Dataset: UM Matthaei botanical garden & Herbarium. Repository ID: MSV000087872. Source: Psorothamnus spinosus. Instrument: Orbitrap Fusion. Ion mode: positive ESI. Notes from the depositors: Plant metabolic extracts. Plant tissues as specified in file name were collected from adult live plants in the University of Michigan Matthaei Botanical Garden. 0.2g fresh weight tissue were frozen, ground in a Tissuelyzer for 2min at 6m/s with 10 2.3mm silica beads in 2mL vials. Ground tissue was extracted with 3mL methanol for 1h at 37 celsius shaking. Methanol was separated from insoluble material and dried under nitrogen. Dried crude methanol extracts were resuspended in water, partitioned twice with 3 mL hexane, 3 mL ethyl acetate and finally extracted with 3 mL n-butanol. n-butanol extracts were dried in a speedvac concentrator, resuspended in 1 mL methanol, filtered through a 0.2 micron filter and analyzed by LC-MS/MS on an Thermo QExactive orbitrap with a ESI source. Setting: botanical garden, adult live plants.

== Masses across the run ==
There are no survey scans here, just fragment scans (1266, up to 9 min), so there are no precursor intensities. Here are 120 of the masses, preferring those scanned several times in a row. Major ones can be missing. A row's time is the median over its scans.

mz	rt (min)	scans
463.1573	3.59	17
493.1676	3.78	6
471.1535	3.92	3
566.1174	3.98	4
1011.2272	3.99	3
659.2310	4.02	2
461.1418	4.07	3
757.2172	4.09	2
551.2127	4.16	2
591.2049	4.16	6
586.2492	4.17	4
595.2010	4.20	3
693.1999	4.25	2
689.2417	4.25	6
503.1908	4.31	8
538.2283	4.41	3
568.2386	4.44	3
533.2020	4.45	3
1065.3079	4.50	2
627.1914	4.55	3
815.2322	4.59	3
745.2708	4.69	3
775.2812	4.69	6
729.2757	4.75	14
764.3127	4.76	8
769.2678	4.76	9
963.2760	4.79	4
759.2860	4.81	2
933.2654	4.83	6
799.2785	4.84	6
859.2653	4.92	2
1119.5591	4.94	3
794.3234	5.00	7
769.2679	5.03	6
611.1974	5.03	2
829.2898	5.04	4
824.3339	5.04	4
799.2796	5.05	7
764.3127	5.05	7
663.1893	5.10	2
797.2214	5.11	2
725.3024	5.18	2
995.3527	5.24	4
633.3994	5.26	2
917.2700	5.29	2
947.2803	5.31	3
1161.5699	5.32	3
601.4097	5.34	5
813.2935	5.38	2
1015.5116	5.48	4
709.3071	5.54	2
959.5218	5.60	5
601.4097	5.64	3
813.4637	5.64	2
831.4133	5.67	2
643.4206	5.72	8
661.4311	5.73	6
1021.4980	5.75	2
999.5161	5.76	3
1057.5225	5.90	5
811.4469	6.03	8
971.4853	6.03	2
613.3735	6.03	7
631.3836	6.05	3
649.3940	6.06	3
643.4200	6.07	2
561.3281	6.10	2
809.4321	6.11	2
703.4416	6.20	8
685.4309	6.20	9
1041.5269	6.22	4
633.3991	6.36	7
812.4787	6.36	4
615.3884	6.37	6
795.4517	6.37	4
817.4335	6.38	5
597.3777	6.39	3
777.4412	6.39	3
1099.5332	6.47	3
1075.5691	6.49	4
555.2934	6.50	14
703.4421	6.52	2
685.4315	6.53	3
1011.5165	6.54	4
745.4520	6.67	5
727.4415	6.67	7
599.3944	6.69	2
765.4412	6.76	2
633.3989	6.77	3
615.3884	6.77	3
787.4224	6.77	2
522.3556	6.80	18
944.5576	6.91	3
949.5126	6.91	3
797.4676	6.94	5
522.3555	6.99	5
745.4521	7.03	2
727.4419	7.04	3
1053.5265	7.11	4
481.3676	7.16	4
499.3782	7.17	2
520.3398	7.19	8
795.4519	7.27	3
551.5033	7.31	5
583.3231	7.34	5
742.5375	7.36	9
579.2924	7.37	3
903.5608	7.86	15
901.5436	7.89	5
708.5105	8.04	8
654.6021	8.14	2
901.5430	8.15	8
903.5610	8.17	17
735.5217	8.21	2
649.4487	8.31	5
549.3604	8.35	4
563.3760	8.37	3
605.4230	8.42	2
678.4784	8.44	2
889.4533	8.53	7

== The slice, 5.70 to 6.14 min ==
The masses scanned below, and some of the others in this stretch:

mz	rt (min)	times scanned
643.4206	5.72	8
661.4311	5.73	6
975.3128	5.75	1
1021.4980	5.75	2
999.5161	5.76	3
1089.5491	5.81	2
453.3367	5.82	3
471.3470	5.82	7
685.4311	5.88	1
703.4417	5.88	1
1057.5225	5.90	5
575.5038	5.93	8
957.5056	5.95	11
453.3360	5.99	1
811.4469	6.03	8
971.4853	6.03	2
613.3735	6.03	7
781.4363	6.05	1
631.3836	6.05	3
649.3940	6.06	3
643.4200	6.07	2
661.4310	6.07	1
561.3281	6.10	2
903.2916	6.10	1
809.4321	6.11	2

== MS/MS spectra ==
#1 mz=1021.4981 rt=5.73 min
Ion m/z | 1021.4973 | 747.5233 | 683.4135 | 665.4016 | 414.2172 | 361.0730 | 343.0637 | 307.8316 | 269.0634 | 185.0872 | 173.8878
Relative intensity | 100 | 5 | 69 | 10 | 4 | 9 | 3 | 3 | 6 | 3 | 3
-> C50H78NaO20+; most likely C50H78O20 as [M+Na]+. No structure assigned.
Fragment ions:
  269.0634 C10H14NaO7+
  343.0637 C12H16NaO10+
  361.0730 C12H18NaO11+
  665.4016 C38H58NaO8+
  1021.4973 precursor

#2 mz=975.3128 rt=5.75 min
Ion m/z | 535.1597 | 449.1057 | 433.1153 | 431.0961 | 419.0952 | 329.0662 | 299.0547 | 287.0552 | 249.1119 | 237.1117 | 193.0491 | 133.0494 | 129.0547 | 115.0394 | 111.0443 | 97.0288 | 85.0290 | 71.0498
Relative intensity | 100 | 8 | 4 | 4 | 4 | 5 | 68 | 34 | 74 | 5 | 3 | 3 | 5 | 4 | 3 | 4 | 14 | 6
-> Fragments with one fitting formula: 85.0290 C4H5O2+, 71.0498 C4H7O+.

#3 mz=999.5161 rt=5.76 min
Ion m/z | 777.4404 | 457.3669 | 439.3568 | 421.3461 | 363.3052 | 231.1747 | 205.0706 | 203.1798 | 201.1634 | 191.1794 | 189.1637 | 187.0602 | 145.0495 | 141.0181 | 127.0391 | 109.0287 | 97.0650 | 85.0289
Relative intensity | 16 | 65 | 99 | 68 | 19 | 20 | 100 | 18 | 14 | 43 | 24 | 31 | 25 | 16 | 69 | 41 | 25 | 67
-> Elutes with scan 1, and the two masses fit one molecule, C50H78O20, as [M+Na]+ there and [M+H]+ here. The ion is then C50H79O20+.
Fragment ions:
  85.0289 C4H5O2+
  97.0650 C6H9O+
  109.0287 C6H5O2+
  127.0391 C6H7O3+
  141.0181 C6H5O4+
  145.0495 C6H9O4+
  187.0602 C8H11O5+
  189.1637 C14H21+
  191.1794 C14H23+
  201.1634 C15H21+
  203.1798 C15H23+
  205.0706 C8H13O6+
  231.1747 C16H23O+
  363.3052 C27H39+
  421.3461 C30H45O+
  439.3568 C30H47O2+
  457.3669 C30H49O3+
  777.4404 C42H65O13+

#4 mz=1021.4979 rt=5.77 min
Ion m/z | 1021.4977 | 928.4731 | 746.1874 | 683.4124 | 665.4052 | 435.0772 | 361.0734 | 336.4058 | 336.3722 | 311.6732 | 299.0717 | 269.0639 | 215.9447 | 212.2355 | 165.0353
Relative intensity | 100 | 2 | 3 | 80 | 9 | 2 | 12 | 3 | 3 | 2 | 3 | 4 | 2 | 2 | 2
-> C50H78NaO20+; most likely C50H78O20 as [M+Na]+. No structure assigned.
Fragment ions:
  269.0639 C10H14NaO7+
  361.0734 C12H18NaO11+
  683.4124 C38H60NaO9+
  1021.4977 precursor

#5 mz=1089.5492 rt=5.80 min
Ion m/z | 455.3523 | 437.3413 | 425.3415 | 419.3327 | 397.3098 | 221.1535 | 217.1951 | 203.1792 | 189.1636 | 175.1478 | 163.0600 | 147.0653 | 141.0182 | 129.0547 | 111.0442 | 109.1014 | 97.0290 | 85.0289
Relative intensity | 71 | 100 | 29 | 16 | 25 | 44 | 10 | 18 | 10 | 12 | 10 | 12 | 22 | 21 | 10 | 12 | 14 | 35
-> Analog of Salzmannianoside b (CC1OC(OC2C(OC3CCC4(C)C(CCC5(C)C4CC=C4C6CC(C)(C)CCC6(C(=O)O)CCC45C)C3(C)CO)OCC(OC3OC(CO)C(O)C(O)C3O)C2O)C(O)C(OC2OCC(O)C(O)C2O)C1O); mass difference +43.9898, +CO2. That gives C53H84O23 ([M+H]+). The scaffold is a hypothesis.
Fragment ions:
  85.0289 C4H5O2+
  97.0290 C5H5O2+
  109.1014 C8H13+
  111.0442 C6H7O2+
  129.0547 C6H9O3+
  141.0182 C6H5O4+
  147.0653 C6H11O4+
  175.1478 C13H19+
  189.1636 C14H21+
  203.1792 C15H23+
  221.1535 C14H21O2+
  397.3098 C27H41O2+
  425.3415 C29H45O2+
  437.3413 C30H45O2+
  455.3523 C30H47O3+

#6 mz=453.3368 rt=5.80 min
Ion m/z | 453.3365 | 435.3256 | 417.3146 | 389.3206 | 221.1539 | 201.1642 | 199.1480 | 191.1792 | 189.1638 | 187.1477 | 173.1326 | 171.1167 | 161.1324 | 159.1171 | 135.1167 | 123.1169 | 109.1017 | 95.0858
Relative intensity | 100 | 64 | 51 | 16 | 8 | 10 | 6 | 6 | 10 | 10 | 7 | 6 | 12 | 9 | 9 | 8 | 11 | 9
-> Composition C30H45O3+; not identified further.
Fragment ions:
  95.0858 C7H11+
  109.1017 C8H13+
  123.1169 C9H15+
  135.1167 C10H15+
  159.1171 C12H15+
  161.1324 C12H17+
  171.1167 C13H15+
  173.1326 C13H17+
  187.1477 C14H19+
  189.1638 C14H21+
  191.1792 C14H23+
  199.1480 C15H19+
  201.1642 C15H21+
  221.1539 C14H21O2+
  389.3206 C29H41+
  417.3146 C30H41O+
  435.3256 C30H43O2+
  453.3365 precursor

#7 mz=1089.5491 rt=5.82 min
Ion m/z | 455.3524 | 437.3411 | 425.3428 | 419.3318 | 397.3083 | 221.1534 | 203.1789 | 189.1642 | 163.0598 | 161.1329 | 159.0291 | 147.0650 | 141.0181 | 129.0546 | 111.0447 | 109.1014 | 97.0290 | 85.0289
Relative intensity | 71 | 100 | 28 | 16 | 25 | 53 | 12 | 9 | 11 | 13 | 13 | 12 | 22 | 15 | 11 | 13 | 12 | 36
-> C53H85O23+; most likely C53H84O23 as [M+H]+. No structure assigned. Likely class: Prenol lipids.
Fragment ions:
  85.0289 C4H5O2+
  97.0290 C5H5O2+
  109.1014 C8H13+
  111.0447 C6H7O2+
  129.0546 C6H9O3+
  141.0181 C6H5O4+
  147.0650 C6H11O4+
  159.0291 C6H7O5+
  161.1329 C12H17+
  163.0598 C6H11O5+
  189.1642 C14H21+
  203.1789 C15H23+
  221.1534 C14H21O2+
  419.3318 C30H43O+
  425.3428 C29H45O2+
  437.3411 C30H45O2+
  455.3524 C30H47O3+

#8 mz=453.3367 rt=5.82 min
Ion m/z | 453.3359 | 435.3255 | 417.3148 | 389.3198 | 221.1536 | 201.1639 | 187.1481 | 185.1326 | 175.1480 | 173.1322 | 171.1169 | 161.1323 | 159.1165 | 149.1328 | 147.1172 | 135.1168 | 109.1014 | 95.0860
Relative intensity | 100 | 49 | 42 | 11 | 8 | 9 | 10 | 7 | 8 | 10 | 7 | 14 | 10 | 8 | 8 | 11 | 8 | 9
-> Composition C30H45O3+; not identified further.
Fragment ions:
  95.0860 C7H11+
  109.1014 C8H13+
  135.1168 C10H15+
  147.1172 C11H15+
  149.1328 C11H17+
  159.1165 C12H15+
  161.1323 C12H17+
  171.1169 C13H15+
  173.1322 C13H17+
  175.1480 C13H19+
  185.1326 C14H17+
  187.1481 C14H19+
  201.1639 C15H21+
  221.1536 C14H21O2+
  389.3198 C29H41+
  417.3148 C30H41O+
  435.3255 C30H43O2+
  453.3359 precursor

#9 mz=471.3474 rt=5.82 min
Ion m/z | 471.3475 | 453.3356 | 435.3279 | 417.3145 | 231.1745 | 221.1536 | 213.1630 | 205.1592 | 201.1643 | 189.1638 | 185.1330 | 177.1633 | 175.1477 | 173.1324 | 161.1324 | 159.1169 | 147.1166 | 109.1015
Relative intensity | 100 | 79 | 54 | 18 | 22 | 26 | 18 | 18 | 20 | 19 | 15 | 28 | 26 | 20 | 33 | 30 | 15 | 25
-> Composition C30H47O4+; not identified further.
Fragment ions:
  109.1015 C8H13+
  147.1166 C11H15+
  159.1169 C12H15+
  161.1324 C12H17+
  173.1324 C13H17+
  175.1477 C13H19+
  177.1633 C13H21+
  185.1330 C14H17+
  189.1638 C14H21+
  201.1643 C15H21+
  205.1592 C14H21O+
  213.1630 C16H21+
  221.1536 C14H21O2+
  231.1745 C16H23O+
  417.3145 C30H41O+
  435.3279 C30H43O2+
  453.3356 C30H45O3+
  471.3475 precursor

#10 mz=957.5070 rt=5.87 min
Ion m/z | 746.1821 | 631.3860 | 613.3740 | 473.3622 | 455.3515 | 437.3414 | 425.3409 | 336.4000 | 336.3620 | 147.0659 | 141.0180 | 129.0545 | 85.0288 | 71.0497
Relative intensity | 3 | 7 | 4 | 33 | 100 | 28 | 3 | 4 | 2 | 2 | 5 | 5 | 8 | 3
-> C48H77O19+; most likely C48H76O19 as [M+H]+. No structure assigned.
Fragment ions:
  85.0288 C4H5O2+
  129.0545 C6H9O3+
  141.0180 C6H5O4+
  437.3414 C30H45O2+
  455.3515 C30H47O3+
  473.3622 C30H49O4+
  631.3860 C36H55O9+
Structure candidates for C48H76O19 [M+H]+, most likely first:
  CC1OC(OC2C(OC3C(OC4CCC5(C)C(CCC6(C)C5CC=C5C7CC(C)(C)CC(O)C7(C)CC(=O)C56C)C4(C)CO)OC(C(=O)O)C(O)C3O)OC(CO)C(O)C2O)C(O)C(O)C1O 7%
  CC1OC(OC2C(OC3C(OC4CCC5(C)C(CCC6(C)C5C(=O)C=C5C7CC(C)(C)CC(O)C7(C)CCC56C)C4(C)CO)OC(C(=O)O)C(O)C3O)OC(CO)C(O)C2O)C(O)C(O)C1O 4%
  not listed 89%

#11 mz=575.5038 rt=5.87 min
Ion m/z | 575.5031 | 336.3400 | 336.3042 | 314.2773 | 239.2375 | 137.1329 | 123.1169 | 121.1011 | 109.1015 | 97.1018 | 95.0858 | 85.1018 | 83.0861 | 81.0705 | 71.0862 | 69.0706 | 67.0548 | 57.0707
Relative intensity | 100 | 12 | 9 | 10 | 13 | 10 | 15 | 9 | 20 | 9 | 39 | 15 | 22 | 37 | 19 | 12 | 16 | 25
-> C37H67O4+; most likely C37H68O5 as [M+H-H2O]+. No structure assigned.
Fragment ions:
  57.0707 C4H9+
  67.0548 C5H7+
  69.0706 C5H9+
  71.0862 C5H11+
  81.0705 C6H9+
  83.0861 C6H11+
  85.1018 C6H13+
  95.0858 C7H11+
  97.1018 C7H13+
  109.1015 C8H13+
  121.1011 C9H13+
  123.1169 C9H15+
  137.1329 C10H17+
  239.2375 C16H31O+
  575.5031 precursor

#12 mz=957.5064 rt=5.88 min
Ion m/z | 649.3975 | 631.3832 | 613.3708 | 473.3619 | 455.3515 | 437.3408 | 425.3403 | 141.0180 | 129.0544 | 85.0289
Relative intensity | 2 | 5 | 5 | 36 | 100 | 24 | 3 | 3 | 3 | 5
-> C48H77O19+; most likely C48H76O19 as [M+H]+. No structure assigned.
Fragment ions:
  85.0289 C4H5O2+
  437.3408 C30H45O2+
  455.3515 C30H47O3+
  473.3619 C30H49O4+
  613.3708 C36H53O8+
  631.3832 C36H55O9+
Structure candidates for C48H76O19 [M+H]+, most likely first:
  CC1OC(OC2C(OC3C(OC4CCC5(C)C(CCC6(C)C5CC=C5C7CC(C)(C)CC(O)C7(C)CC(=O)C56C)C4(C)CO)OC(C(=O)O)C(O)C3O)OC(CO)C(O)C2O)C(O)C(O)C1O 7%
  CC1OC(OC2C(OC3C(OC4CCC5(C)C(CCC6(C)C5C(=O)C=C5C7CC(C)(C)CC(O)C7(C)CCC56C)C4(C)CO)OC(C(=O)O)C(O)C3O)OC(CO)C(O)C2O)C(O)C(O)C1O 4%
  not listed 89%

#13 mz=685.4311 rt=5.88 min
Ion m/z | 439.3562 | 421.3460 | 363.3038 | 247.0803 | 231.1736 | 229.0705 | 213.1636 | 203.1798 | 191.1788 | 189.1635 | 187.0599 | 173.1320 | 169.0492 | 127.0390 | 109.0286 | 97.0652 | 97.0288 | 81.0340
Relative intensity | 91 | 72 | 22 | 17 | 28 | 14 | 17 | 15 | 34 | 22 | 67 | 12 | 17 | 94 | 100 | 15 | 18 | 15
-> Composition C40H61O9+; not identified further.
Fragment ions:
  81.0340 C5H5O+
  97.0288 C5H5O2+
  97.0652 C6H9O+
  109.0286 C6H5O2+
  127.0390 C6H7O3+
  169.0492 C8H9O4+
  173.1320 C13H17+
  187.0599 C8H11O5+
  189.1635 C14H21+
  191.1788 C14H23+
  203.1798 C15H23+
  213.1636 C16H21+
  229.0705 C10H13O6+
  231.1736 C16H23O+
  247.0803 C10H15O7+
  363.3038 C27H39+
  421.3460 C30H45O+
  439.3562 C30H47O2+

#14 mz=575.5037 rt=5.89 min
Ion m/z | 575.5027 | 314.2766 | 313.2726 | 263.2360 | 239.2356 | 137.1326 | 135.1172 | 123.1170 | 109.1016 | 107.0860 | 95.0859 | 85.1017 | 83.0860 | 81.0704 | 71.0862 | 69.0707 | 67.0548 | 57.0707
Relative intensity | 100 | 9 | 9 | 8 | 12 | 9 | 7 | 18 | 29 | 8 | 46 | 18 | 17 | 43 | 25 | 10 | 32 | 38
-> C37H67O4+; most likely C37H68O5 as [M+H-H2O]+. No structure assigned.
Fragment ions:
  57.0707 C4H9+
  67.0548 C5H7+
  69.0707 C5H9+
  71.0862 C5H11+
  81.0704 C6H9+
  83.0860 C6H11+
  85.1017 C6H13+
  95.0859 C7H11+
  107.0860 C8H11+
  109.1016 C8H13+
  123.1170 C9H15+
  135.1172 C10H15+
  137.1326 C10H17+
  263.2360 C18H31O+
  313.2726 C19H37O3+
  575.5027 precursor

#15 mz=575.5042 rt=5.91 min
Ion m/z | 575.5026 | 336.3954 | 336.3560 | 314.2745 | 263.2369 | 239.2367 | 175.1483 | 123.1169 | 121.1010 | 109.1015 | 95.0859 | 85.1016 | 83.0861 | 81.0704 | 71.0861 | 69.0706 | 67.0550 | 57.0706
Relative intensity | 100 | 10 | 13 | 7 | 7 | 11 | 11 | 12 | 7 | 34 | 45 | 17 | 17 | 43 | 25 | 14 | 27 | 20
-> Best ion formula, uncertain: C37H67O4+.
Fragment ions:
  57.0706 C4H9+
  67.0550 C5H7+
  69.0706 C5H9+
  71.0861 C5H11+
  81.0704 C6H9+
  83.0861 C6H11+
  85.1016 C6H13+
  95.0859 C7H11+
  109.1015 C8H13+
  121.1010 C9H13+
  123.1169 C9H15+
  175.1483 C13H19+
  239.2367 C16H31O+
  263.2369 C18H31O+
  575.5026 precursor

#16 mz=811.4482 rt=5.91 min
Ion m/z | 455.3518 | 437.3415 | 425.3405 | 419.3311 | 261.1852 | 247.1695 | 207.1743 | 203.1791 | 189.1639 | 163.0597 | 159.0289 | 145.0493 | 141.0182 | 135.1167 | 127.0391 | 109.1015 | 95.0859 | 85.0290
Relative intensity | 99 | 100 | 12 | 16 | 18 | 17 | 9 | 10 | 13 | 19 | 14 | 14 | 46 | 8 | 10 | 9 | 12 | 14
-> C42H67O15+; most likely C42H66O15 as [M+H]+. No structure assigned.
Fragment ions:
  85.0290 C4H5O2+
  95.0859 C7H11+
  109.1015 C8H13+
  127.0391 C6H7O3+
  135.1167 C10H15+
  141.0182 C6H5O4+
  145.0493 C6H9O4+
  159.0289 C6H7O5+
  163.0597 C6H11O5+
  189.1639 C14H21+
  203.1791 C15H23+
  207.1743 C14H23O+
  247.1695 C16H23O2+
  261.1852 C17H25O2+
  419.3311 C30H43O+
  425.3405 C29H45O2+
  437.3415 C30H45O2+
  455.3518 C30H47O3+
Structure candidates for C42H66O15 [M+H]+, most likely first:
  Azukisaponin III, CC1(C(=O)O)CCC2(C)CCC3(C)C(=CCC4C5(C)CCC(OC6OC(C(=O)O)C(O)C(O)C6OC6OC(CO)C(O)C(O)C6O)C(C)(CO)C5CCC43C)C2C1 12%
  not listed 88%

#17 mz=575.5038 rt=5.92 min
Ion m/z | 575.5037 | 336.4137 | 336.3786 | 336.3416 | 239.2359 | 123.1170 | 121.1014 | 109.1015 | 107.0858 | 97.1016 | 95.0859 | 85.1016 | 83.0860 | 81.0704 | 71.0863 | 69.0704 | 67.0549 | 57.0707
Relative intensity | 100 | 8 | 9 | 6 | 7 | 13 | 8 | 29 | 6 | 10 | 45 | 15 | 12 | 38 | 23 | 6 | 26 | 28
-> C37H67O4+; most likely C37H68O5 as [M+H-H2O]+. No structure assigned. Likely class: Glycerolipids.
Fragment ions:
  57.0707 C4H9+
  67.0549 C5H7+
  69.0704 C5H9+
  71.0863 C5H11+
  81.0704 C6H9+
  83.0860 C6H11+
  85.1016 C6H13+
  95.0859 C7H11+
  97.1016 C7H13+
  107.0858 C8H11+
  109.1015 C8H13+
  121.1014 C9H13+
  123.1170 C9H15+
  575.5037 precursor

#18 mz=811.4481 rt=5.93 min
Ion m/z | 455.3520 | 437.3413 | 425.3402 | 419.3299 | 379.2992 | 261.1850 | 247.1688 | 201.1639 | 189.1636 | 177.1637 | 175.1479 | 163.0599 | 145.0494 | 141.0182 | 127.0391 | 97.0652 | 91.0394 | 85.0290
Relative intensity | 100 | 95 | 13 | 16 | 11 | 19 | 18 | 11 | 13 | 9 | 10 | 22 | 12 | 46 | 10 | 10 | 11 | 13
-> C42H67O15+; most likely C42H66O15 as [M+H]+. No structure assigned.
Fragment ions:
  85.0290 C4H5O2+
  91.0394 C3H7O3+
  97.0652 C6H9O+
  127.0391 C6H7O3+
  141.0182 C6H5O4+
  145.0494 C6H9O4+
  163.0599 C6H11O5+
  175.1479 C13H19+
  177.1637 C13H21+
  189.1636 C14H21+
  201.1639 C15H21+
  247.1688 C16H23O2+
  261.1850 C17H25O2+
  379.2992 C27H39O+
  419.3299 C30H43O+
  425.3402 C29H45O2+
  437.3413 C30H45O2+
  455.3520 C30H47O3+
Structure candidates for C42H66O15 [M+H]+, most likely first:
  Azukisaponin III, CC1(C(=O)O)CCC2(C)CCC3(C)C(=CCC4C5(C)CCC(OC6OC(C(=O)O)C(O)C(O)C6OC6OC(CO)C(O)C(O)C6O)C(C)(CO)C5CCC43C)C2C1 12%
  not listed 88%

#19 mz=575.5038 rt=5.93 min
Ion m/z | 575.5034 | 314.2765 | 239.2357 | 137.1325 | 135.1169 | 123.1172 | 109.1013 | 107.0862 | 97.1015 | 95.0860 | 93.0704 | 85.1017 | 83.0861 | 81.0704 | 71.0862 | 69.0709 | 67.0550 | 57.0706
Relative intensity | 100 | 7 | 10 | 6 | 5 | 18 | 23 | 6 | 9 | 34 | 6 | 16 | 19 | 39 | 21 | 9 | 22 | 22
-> C37H67O4+; most likely C37H68O5 as [M+H-H2O]+. No structure assigned.
Fragment ions:
  57.0706 C4H9+
  67.0550 C5H7+
  69.0709 C5H9+
  71.0862 C5H11+
  81.0704 C6H9+
  83.0861 C6H11+
  85.1017 C6H13+
  93.0704 C7H9+
  95.0860 C7H11+
  97.1015 C7H13+
  107.0862 C8H11+
  109.1013 C8H13+
  123.1172 C9H15+
  135.1169 C10H15+
  137.1325 C10H17+
  575.5034 precursor

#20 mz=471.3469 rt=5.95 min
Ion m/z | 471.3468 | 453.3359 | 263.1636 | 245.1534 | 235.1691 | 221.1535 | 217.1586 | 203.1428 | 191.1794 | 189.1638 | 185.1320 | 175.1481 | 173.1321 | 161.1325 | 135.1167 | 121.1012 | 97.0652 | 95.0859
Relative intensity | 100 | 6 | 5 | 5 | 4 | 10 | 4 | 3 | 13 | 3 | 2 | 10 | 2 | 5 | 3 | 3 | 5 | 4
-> C30H47O4+; most likely C30H46O4 as [M+H]+. No structure assigned.
Fragment ions:
  95.0859 C7H11+
  97.0652 C6H9O+
  121.1012 C9H13+
  135.1167 C10H15+
  161.1325 C12H17+
  173.1321 C13H17+
  175.1481 C13H19+
  185.1320 C14H17+
  189.1638 C14H21+
  191.1794 C14H23+
  203.1428 C14H19O+
  217.1586 C15H21O+
  221.1535 C14H21O2+
  235.1691 C15H23O2+
  245.1534 C16H21O2+
  263.1636 C16H23O3+
  453.3359 C30H45O3+
  471.3468 precursor
Structure candidates for C30H46O4 [M+H]+, most likely first:
  enoxolone, CC1(C(=O)O)CCC2(C)CCC3(C)C(=CC(=O)C4C5(C)CCC(O)C(C)(C)C5CCC43C)C2C1 17%
  not listed 83%

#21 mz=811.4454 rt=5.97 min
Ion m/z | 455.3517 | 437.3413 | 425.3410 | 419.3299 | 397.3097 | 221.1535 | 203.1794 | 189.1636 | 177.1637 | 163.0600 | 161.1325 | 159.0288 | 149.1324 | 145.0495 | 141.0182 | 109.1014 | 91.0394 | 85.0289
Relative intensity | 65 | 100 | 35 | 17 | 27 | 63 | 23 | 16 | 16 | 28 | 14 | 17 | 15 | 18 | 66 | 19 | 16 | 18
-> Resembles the [M+H]+ spectrum of (3beta,5xi,9xi)-3-{[2-O-(beta-D-Glucopyranosyl)-beta-D-glucopyranosyl]oxy}-23-hydroxyolean-12-en-28-oic acid (CC1(C)CCC2(C(=O)O)CCC3(C)C(=CCC4C5(C)CCC(OC6OC(CO)C(O)C(O)C6OC6OC(CO)C(O)C(O)C6O)C(C)(CO)C5CCC43C)C2C1, m/z 797.4682); the precursor differs by +O -H2. Likely C42H66O15, observed as [M+H]+. Probably CH2 oxidized to a carbonyl; the site is not known. The scaffold is a hypothesis.
Fragment ions:
  85.0289 C4H5O2+
  109.1014 C8H13+
  141.0182 C6H5O4+
  145.0495 C6H9O4+
  149.1324 C11H17+
  159.0288 C6H7O5+
  161.1325 C12H17+
  163.0600 C6H11O5+
  177.1637 C13H21+
  189.1636 C14H21+
  203.1794 C15H23+
  221.1535 C14H21O2+
  397.3097 C27H41O2+
  425.3410 C29H45O2+
  437.3413 C30H45O2+
  455.3517 C30H47O3+

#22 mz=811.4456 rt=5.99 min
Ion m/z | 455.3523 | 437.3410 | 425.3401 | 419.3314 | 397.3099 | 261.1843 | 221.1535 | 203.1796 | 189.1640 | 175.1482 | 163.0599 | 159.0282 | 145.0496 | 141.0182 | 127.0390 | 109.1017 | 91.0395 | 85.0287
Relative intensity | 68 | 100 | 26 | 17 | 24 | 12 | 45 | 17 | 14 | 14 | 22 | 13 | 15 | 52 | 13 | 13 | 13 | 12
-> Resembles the [M+H]+ spectrum of (3beta,5xi,9xi)-3-{[2-O-(beta-D-Glucopyranosyl)-beta-D-glucopyranosyl]oxy}-23-hydroxyolean-12-en-28-oic acid (CC1(C)CCC2(C(=O)O)CCC3(C)C(=CCC4C5(C)CCC(OC6OC(CO)C(O)C(O)C6OC6OC(CO)C(O)C(O)C6O)C(C)(CO)C5CCC43C)C2C1, m/z 797.4682); the precursor differs by +O -H2. Likely C42H66O15, observed as [M+H]+. The link is tentative.
Fragment ions:
  85.0287 C4H5O2+
  109.1017 C8H13+
  127.0390 C6H7O3+
  141.0182 C6H5O4+
  145.0496 C6H9O4+
  159.0282 C6H7O5+
  163.0599 C6H11O5+
  175.1482 C13H19+
  189.1640 C14H21+
  203.1796 C15H23+
  221.1535 C14H21O2+
  261.1843 C17H25O2+
  397.3099 C27H41O2+
  425.3401 C29H45O2+
  437.3410 C30H45O2+
  455.3523 C30H47O3+

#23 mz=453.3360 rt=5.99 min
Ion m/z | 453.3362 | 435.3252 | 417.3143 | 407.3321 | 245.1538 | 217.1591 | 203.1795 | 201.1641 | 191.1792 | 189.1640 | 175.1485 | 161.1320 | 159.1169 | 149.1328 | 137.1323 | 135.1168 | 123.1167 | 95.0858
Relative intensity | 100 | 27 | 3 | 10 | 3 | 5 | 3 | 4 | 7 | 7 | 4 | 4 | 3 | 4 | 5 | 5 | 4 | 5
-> Composition C30H45O3+; not identified further.
Fragment ions:
  95.0858 C7H11+
  123.1167 C9H15+
  135.1168 C10H15+
  137.1323 C10H17+
  149.1328 C11H17+
  159.1169 C12H15+
  161.1320 C12H17+
  175.1485 C13H19+
  189.1640 C14H21+
  191.1792 C14H23+
  201.1641 C15H21+
  203.1795 C15H23+
  217.1591 C15H21O+
  245.1538 C16H21O2+
  407.3321 C29H43O+
  417.3143 C30H41O+
  435.3252 C30H43O2+
  453.3362 precursor

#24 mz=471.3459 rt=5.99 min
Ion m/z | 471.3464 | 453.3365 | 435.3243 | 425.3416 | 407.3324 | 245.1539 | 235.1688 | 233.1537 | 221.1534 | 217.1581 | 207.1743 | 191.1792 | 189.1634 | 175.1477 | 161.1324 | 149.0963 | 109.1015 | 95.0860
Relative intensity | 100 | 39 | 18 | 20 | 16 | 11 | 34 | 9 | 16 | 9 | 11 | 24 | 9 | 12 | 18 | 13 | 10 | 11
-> Composition C30H47O4+; not identified further.
Fragment ions:
  95.0860 C7H11+
  109.1015 C8H13+
  149.0963 C10H13O+
  161.1324 C12H17+
  175.1477 C13H19+
  189.1634 C14H21+
  191.1792 C14H23+
  207.1743 C14H23O+
  217.1581 C15H21O+
  221.1534 C14H21O2+
  233.1537 C15H21O2+
  235.1688 C15H23O2+
  245.1539 C16H21O2+
  407.3324 C29H43O+
  425.3416 C29H45O2+
  435.3243 C30H43O2+
  453.3365 C30H45O3+
  471.3464 precursor

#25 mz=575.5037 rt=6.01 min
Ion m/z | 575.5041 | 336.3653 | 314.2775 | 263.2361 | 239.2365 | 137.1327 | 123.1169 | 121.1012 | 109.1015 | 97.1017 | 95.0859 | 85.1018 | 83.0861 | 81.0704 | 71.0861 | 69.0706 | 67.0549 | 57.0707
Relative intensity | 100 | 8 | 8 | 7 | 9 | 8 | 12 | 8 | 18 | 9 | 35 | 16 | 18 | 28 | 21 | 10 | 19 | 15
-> C37H67O4+; most likely C37H68O5 as [M+H-H2O]+. No structure assigned.
Fragment ions:
  57.0707 C4H9+
  67.0549 C5H7+
  69.0706 C5H9+
  71.0861 C5H11+
  81.0704 C6H9+
  83.0861 C6H11+
  85.1018 C6H13+
  95.0859 C7H11+
  97.1017 C7H13+
  109.1015 C8H13+
  121.1012 C9H13+
  123.1169 C9H15+
  137.1327 C10H17+
  239.2365 C16H31O+
  263.2361 C18H31O+
  575.5041 precursor

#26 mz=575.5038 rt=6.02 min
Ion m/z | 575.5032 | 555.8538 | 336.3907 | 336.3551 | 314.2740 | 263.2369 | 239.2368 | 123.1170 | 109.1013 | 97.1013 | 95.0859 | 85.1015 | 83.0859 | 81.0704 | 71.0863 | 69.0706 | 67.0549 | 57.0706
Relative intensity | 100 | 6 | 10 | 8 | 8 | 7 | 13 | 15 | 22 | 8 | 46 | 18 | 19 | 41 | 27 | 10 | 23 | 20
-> C37H67O4+; most likely C37H68O5 as [M+H-H2O]+. No structure assigned.
Fragment ions:
  57.0706 C4H9+
  67.0549 C5H7+
  69.0706 C5H9+
  71.0863 C5H11+
  81.0704 C6H9+
  83.0859 C6H11+
  85.1015 C6H13+
  95.0859 C7H11+
  97.1013 C7H13+
  109.1013 C8H13+
  123.1170 C9H15+
  239.2368 C16H31O+
  263.2369 C18H31O+
  575.5032 precursor

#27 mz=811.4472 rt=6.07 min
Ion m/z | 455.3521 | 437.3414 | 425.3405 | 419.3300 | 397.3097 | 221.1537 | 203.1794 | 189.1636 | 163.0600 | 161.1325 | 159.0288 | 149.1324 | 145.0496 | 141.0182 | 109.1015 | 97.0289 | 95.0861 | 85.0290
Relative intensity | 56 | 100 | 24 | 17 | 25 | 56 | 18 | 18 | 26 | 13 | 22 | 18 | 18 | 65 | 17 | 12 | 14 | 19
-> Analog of (3beta,5xi,9xi)-3-{[2-O-(beta-D-Glucopyranosyl)-beta-D-glucopyranosyl]oxy}-23-hydroxyolean-12-en-28-oic acid (CC1(C)CCC2(C(=O)O)CCC3(C)C(=CCC4C5(C)CCC(OC6OC(CO)C(O)C(O)C6OC6OC(CO)C(O)C(O)C6O)C(C)(CO)C5CCC43C)C2C1); mass difference +13.9793, +O -H2. That gives C42H66O15 ([M+H]+). Probably CH2 oxidized to a carbonyl; the site is not known. The link is tentative.
Fragment ions:
  85.0290 C4H5O2+
  95.0861 C7H11+
  97.0289 C5H5O2+
  109.1015 C8H13+
  141.0182 C6H5O4+
  145.0496 C6H9O4+
  149.1324 C11H17+
  159.0288 C6H7O5+
  161.1325 C12H17+
  163.0600 C6H11O5+
  189.1636 C14H21+
  203.1794 C15H23+
  221.1537 C14H21O2+
  397.3097 C27H41O2+
  425.3405 C29H45O2+
  437.3414 C30H45O2+
  455.3521 C30H47O3+

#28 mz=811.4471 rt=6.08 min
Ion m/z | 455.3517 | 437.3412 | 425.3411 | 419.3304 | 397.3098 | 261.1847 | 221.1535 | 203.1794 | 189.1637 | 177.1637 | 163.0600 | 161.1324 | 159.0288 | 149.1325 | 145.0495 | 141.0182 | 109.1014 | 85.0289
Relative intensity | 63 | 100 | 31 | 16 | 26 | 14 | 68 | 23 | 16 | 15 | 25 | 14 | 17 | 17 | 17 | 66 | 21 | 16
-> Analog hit: (3beta,5xi,9xi)-3-{[2-O-(beta-D-Glucopyranosyl)-beta-D-glucopyranosyl]oxy}-23-hydroxyolean-12-en-28-oic acid | CC1(C)CCC2(C(=O)O)CCC3(C)C(=CCC4C5(C)CCC(OC6OC(CO)C(O)C(O)C6OC6OC(CO)C(O)C(O)C6O)C(C)(CO)C5CCC43C)C2C1 | [M+H]+ | delta +13.9793 | +O -H2. Ion C42H67O15+, neutral C42H66O15. Suggests CH2 oxidized to a carbonyl. The link is tentative.
Fragment ions:
  85.0289 C4H5O2+
  109.1014 C8H13+
  141.0182 C6H5O4+
  145.0495 C6H9O4+
  149.1325 C11H17+
  159.0288 C6H7O5+
  161.1324 C12H17+
  163.0600 C6H11O5+
  177.1637 C13H21+
  189.1637 C14H21+
  203.1794 C15H23+
  221.1535 C14H21O2+
  261.1847 C17H25O2+
  397.3098 C27H41O2+
  425.3411 C29H45O2+
  437.3412 C30H45O2+
  455.3517 C30H47O3+

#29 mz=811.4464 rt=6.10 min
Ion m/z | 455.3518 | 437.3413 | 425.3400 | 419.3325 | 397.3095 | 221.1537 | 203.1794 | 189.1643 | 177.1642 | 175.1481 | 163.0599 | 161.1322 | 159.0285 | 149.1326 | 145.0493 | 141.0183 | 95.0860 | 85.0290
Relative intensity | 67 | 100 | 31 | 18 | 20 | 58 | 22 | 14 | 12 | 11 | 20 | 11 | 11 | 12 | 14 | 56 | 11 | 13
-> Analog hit: (3beta,5xi,9xi)-3-{[2-O-(beta-D-Glucopyranosyl)-beta-D-glucopyranosyl]oxy}-23-hydroxyolean-12-en-28-oic acid | CC1(C)CCC2(C(=O)O)CCC3(C)C(=CCC4C5(C)CCC(OC6OC(CO)C(O)C(O)C6OC6OC(CO)C(O)C(O)C6O)C(C)(CO)C5CCC43C)C2C1 | [M+H]+ | delta +13.9793 | +O -H2. Likely C42H66O15, observed as [M+H]+. The formula is firmer than the structure.
Fragment ions:
  85.0290 C4H5O2+
  95.0860 C7H11+
  141.0183 C6H5O4+
  145.0493 C6H9O4+
  149.1326 C11H17+
  159.0285 C6H7O5+
  161.1322 C12H17+
  163.0599 C6H11O5+
  175.1481 C13H19+
  177.1642 C13H21+
  189.1643 C14H21+
  203.1794 C15H23+
  221.1537 C14H21O2+
  397.3095 C27H41O2+
  425.3400 C29H45O2+
  437.3413 C30H45O2+
  455.3518 C30H47O3+

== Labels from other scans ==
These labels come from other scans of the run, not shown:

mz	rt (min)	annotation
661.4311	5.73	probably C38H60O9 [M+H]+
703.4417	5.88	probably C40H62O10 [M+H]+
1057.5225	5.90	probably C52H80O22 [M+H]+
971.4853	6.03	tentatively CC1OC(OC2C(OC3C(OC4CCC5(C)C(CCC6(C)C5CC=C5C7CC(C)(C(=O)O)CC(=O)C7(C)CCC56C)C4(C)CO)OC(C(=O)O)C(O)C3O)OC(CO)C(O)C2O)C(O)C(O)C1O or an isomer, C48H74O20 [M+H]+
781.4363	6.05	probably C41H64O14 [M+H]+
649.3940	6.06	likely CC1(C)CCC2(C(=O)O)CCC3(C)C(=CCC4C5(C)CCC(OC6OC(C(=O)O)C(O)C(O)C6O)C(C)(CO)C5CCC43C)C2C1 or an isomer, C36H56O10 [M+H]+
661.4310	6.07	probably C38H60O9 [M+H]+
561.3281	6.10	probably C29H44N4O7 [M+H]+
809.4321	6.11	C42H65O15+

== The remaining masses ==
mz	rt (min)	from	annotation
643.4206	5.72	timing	probably [M+H-H2O]+ of the molecule that gives 661.4311 (C38H60O9)
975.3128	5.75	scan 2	unlabelled
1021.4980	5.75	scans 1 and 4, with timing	probably [M+Na]+ of the molecule that gives 999.5161 (C50H78O20)
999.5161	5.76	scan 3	probably C50H78O20 [M+H]+
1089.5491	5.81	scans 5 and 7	probably C53H84O23 [M+H]+
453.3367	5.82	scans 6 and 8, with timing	probably [M+H-H2O]+ of the molecule that gives 471.3470 (C30H46O4)
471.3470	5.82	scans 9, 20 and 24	probably C30H46O4 [M+H]+
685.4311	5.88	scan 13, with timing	probably [M+H-H2O]+ of the molecule that gives 703.4417 (C40H62O10)
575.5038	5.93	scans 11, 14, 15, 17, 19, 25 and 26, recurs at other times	probably C37H68O5 [M+H-H2O]+ (perhaps background, or a peak's tail)
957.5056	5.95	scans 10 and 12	probably C48H76O19 [M+H]+
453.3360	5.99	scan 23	C30H45O3+
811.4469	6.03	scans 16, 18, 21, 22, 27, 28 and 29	probably C42H66O15 [M+H]+
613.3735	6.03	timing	probably [M+H-2H2O]+ of the molecule that gives 649.3940 (C36H56O10)
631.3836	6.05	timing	probably [M+H-H2O]+ of the molecule that gives 649.3940 (C36H56O10)
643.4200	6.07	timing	probably [M+H-H2O]+ of the molecule that gives 661.4310 (C38H60O9)
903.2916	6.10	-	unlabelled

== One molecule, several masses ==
- At 5.73 min, 2 masses probably come from one molecule, C38H60O9: 661.4311 [M+H]+ and 643.4206 [M+H-H2O]+.
- At 5.76 min, 2 masses probably come from one molecule, C50H78O20: 999.5161 [M+H]+ and 1021.4980 [M+Na]+.
- At 5.82 min, 2 masses probably come from one molecule, C30H46O4: 471.3470 [M+H]+ and 453.3367 [M+H-H2O]+.
- At 5.88 min, 2 masses probably come from one molecule, C40H62O10: 703.4417 [M+H]+ and 685.4311 [M+H-H2O]+.
- At 6.06 min, 3 masses probably come from one molecule, likely CC1(C)CCC2(C(=O)O)CCC3(C)C(=CCC4C5(C)CCC(OC6OC(C(=O)O)C(O)C(O)C6O)C(C)(CO)C5CCC43C)C2C1 or an isomer (C36H56O10): 649.3940 [M+H]+, 631.3836 [M+H-H2O]+ and 613.3735 [M+H-2H2O]+.
- At 6.07 min, 2 masses probably come from one molecule, C38H60O9: 661.4310 [M+H]+ and 643.4200 [M+H-H2O]+.